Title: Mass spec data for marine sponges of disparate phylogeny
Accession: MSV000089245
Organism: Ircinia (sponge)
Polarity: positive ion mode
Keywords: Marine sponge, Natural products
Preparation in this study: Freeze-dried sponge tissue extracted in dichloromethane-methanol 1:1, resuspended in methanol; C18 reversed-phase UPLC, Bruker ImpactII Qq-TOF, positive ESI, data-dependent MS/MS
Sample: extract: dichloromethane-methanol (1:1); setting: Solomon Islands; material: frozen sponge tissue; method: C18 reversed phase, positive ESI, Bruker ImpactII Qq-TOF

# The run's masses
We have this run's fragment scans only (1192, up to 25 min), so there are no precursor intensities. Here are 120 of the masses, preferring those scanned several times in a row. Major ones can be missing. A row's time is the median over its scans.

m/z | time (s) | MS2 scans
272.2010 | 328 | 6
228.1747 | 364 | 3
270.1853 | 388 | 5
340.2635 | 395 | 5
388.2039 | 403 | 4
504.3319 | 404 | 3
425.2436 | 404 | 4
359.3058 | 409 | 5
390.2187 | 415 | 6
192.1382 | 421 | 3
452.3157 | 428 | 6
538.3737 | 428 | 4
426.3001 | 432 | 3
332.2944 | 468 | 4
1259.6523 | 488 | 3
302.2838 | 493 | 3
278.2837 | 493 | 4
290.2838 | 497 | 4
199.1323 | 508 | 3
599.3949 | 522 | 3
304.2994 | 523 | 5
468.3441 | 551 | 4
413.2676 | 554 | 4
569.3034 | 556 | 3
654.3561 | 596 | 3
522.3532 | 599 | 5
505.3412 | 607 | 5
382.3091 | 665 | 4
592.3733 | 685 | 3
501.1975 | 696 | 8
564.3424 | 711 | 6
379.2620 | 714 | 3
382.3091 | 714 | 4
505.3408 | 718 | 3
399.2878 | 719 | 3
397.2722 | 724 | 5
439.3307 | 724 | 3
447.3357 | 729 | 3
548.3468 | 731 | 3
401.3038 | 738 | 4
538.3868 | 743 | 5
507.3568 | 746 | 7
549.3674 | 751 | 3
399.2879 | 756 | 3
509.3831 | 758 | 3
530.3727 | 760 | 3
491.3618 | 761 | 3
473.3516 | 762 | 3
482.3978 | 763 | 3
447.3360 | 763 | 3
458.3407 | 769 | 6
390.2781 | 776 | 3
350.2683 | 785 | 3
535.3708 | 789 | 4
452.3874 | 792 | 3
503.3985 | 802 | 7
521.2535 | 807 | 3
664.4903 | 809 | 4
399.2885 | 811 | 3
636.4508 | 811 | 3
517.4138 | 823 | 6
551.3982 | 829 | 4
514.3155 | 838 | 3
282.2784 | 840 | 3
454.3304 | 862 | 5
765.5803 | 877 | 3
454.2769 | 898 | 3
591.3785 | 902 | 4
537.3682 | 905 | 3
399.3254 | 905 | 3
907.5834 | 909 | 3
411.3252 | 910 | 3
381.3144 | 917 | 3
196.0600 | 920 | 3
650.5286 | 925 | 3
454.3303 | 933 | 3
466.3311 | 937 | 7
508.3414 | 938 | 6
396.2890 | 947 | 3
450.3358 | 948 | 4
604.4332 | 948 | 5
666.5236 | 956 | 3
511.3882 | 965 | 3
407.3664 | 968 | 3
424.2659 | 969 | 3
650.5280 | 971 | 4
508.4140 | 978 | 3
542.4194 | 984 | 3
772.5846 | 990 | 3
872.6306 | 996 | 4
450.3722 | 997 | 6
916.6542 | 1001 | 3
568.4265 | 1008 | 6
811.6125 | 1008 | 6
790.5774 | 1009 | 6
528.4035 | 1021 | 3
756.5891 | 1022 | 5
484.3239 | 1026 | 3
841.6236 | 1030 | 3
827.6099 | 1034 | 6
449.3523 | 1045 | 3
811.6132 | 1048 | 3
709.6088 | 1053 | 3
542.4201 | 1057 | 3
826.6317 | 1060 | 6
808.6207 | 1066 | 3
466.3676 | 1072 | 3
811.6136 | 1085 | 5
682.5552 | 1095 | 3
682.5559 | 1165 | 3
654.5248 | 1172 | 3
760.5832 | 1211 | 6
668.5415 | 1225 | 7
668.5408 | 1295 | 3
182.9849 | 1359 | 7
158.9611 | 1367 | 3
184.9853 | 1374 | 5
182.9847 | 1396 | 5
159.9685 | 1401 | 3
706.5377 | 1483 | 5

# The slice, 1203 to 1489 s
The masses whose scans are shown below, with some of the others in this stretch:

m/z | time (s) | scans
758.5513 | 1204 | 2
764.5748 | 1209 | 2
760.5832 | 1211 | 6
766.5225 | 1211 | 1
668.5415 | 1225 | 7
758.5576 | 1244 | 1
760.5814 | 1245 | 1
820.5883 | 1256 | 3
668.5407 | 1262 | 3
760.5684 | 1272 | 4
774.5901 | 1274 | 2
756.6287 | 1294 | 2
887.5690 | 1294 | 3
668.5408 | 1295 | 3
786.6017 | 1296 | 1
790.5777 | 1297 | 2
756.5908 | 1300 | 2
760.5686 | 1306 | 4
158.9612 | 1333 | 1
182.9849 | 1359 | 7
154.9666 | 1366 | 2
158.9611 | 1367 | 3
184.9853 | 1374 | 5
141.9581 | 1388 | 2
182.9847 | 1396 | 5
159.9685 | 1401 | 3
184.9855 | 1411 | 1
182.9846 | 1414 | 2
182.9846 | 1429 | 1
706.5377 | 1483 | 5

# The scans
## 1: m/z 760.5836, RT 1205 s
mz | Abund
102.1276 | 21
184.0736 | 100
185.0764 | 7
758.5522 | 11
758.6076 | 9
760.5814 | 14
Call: Lipid: PC 34:1 (C42H82NO8P, [M+H]+).
Assigned peaks: 760.5814 C42H83NO8P+ precursor; 184.0736 C5H15NO4P+; 102.1276 C6H16N+

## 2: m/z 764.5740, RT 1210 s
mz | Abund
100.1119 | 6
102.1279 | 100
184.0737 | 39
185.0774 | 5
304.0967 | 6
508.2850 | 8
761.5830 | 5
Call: Low-mass fragments fit 102.1279 C6H16N+, 100.1119 C6H14N+.

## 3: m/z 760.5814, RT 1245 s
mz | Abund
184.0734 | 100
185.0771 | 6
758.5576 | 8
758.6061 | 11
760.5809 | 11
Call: C42H83NO8P+; most likely C42H82NO8P as [M+H]+. No structure assigned. (p = 0.89). Likely class: Glycerophospholipids.
Assigned peaks: 760.5809 C42H83NO8P+ precursor; 184.0734 C5H15NO4P+

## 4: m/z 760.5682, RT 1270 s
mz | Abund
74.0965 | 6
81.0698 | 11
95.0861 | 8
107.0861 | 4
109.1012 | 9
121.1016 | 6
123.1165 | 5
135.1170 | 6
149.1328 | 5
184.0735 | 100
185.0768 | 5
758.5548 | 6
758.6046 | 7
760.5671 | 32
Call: Low-mass fragments fit 135.1170 C10H15+, 121.1016 C9H13+, 109.1012 C8H13+, 81.0698 C6H9+, 74.0965 C4H12N+.

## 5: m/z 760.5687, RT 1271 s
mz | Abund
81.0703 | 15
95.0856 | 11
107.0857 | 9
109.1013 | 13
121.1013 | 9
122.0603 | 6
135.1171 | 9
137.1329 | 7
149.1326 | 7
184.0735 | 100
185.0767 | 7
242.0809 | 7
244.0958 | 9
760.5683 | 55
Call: Low-mass fragments fit 149.1326 C11H17+, 135.1171 C10H15+, 122.0603 C7H8NO+, 121.1013 C9H13+, 109.1013 C8H13+, 107.0857 C8H11+, 95.0856 C7H11+, 81.0703 C6H9+.

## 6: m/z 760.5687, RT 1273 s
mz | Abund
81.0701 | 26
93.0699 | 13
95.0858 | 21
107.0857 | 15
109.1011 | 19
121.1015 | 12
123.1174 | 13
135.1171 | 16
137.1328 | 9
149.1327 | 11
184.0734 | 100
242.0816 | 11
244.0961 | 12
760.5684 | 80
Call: Low-mass fragments fit 149.1327 C11H17+, 137.1328 C10H17+, 135.1171 C10H15+, 121.1015 C9H13+, 109.1011 C8H13+, 107.0857 C8H11+, 95.0858 C7H11+, 93.0699 C7H9+, 81.0701 C6H9+.

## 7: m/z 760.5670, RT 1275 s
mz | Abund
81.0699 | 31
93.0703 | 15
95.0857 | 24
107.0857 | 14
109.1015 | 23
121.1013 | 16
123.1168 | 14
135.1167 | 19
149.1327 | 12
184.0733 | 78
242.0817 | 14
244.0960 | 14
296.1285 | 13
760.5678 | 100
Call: Low-mass fragments fit 149.1327 C11H17+, 135.1167 C10H15+, 123.1168 C9H15+, 121.1013 C9H13+, 109.1015 C8H13+, 107.0857 C8H11+, 95.0857 C7H11+, 93.0703 C7H9+, 81.0699 C6H9+.

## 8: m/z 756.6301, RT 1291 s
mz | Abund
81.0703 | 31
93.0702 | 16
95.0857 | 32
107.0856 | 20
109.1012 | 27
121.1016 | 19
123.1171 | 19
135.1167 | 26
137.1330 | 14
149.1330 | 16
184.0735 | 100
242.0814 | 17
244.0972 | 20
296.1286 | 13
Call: Low-mass fragments fit 135.1167 C10H15+, 123.1171 C9H15+, 109.1012 C8H13+, 107.0856 C8H11+, 95.0857 C7H11+, 93.0702 C7H9+, 81.0703 C6H9+.

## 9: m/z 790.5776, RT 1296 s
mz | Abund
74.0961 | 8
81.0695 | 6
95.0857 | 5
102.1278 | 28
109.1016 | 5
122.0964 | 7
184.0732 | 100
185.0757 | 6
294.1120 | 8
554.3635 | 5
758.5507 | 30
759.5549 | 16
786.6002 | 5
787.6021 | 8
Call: Precursor loses CH4O to 758.5507. Low-mass fragments fit 122.0964 C8H12N+, 109.1016 C8H13+, 102.1278 C6H16N+, 95.0857 C7H11+, 81.0695 C6H9+, 74.0961 C4H12N+.

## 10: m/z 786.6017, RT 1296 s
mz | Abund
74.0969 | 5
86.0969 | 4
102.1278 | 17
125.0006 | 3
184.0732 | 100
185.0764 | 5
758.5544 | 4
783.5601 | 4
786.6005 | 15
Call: phosphatidylcholine; PC 36:2; C44H84NO8P; [M+H]+.
Assigned peaks: 786.6005 C44H85NO8P+ precursor; 184.0732 C5H15NO4P+; 102.1278 C6H16N+; 74.0969 C4H12N+

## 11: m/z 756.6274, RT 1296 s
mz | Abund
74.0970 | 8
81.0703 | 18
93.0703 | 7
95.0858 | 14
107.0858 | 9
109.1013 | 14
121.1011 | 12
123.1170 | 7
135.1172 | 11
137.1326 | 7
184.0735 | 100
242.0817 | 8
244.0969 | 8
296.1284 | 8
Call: Low-mass fragments fit 137.1326 C10H17+, 135.1172 C10H15+, 123.1170 C9H15+, 121.1011 C9H13+, 109.1013 C8H13+, 107.0858 C8H11+, 95.0858 C7H11+, 93.0703 C7H9+, 81.0703 C6H9+.

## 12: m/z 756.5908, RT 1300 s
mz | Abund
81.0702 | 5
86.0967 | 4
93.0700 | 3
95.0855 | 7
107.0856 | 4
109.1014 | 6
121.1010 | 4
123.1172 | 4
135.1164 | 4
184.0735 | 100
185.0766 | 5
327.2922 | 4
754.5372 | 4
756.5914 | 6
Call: The ion is C43H83NO7P+. (p = 0.93). Likely class: Glycerophospholipids.
Assigned peaks: 756.5914 C43H83NO7P+ precursor; 184.0735 C5H15NO4P+; 135.1164 C10H15+; 121.1010 C9H13+; 109.1014 C8H13+; 95.0855 C7H11+; 81.0702 C6H9+

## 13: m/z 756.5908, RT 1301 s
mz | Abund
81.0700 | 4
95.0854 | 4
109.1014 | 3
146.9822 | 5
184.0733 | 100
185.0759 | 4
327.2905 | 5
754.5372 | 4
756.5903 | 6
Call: Best ion formula, uncertain: C43H83NO7P+.
Assigned peaks: 756.5903 C43H83NO7P+ precursor; 184.0733 C5H15NO4P+; 95.0854 C7H11+; 81.0700 C6H9+

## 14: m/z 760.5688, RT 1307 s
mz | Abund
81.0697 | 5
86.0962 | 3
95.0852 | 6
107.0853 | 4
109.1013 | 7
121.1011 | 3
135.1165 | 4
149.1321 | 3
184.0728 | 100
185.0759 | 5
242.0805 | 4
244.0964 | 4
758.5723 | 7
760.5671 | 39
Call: Low-mass fragments fit 109.1013 C8H13+, 95.0852 C7H11+, 81.0697 C6H9+.

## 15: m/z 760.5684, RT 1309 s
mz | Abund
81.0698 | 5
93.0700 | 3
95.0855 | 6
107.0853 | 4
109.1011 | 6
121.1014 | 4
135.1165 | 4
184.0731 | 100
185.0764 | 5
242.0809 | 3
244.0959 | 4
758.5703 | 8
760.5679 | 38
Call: Low-mass fragments fit 109.1011 C8H13+, 95.0855 C7H11+.

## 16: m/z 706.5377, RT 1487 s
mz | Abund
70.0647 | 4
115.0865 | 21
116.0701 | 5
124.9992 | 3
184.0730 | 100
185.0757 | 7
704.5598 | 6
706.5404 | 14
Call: Lipid: PC 30:0 (C38H76NO8P, [M+H]+).
Assigned peaks: 706.5404 C38H77NO8P+ precursor; 184.0730 C5H15NO4P+; 116.0701 C5H10NO2+

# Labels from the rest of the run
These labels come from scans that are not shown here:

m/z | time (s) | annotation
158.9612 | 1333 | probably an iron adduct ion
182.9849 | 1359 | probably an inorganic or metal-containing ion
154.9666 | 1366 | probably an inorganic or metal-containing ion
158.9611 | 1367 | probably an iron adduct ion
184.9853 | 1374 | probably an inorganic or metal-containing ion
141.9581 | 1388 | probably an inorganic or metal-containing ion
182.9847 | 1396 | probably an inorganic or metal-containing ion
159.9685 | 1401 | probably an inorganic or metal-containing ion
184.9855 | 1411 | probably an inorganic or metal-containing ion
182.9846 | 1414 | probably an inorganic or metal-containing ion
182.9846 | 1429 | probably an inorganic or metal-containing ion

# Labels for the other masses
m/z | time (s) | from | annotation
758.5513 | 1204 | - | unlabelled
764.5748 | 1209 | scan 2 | unlabelled
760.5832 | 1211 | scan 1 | PC 34:1, C42H82NO8P [M+H]+
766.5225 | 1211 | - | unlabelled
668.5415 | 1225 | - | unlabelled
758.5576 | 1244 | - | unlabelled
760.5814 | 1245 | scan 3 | probably C42H82NO8P [M+H]+
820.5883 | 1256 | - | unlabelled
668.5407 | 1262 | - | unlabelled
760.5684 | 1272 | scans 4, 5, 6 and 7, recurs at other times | unlabelled (perhaps background, or a peak's tail)
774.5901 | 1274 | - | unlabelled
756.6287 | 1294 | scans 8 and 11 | unlabelled
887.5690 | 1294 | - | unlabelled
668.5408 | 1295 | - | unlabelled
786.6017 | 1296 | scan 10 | PC 36:2, C44H84NO8P [M+H]+
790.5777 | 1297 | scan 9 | unlabelled
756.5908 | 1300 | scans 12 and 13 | C43H83NO7P+
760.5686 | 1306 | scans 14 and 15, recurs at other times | unlabelled (perhaps background, or a peak's tail)
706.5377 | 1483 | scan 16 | PC 30:0, C38H76NO8P [M+H]+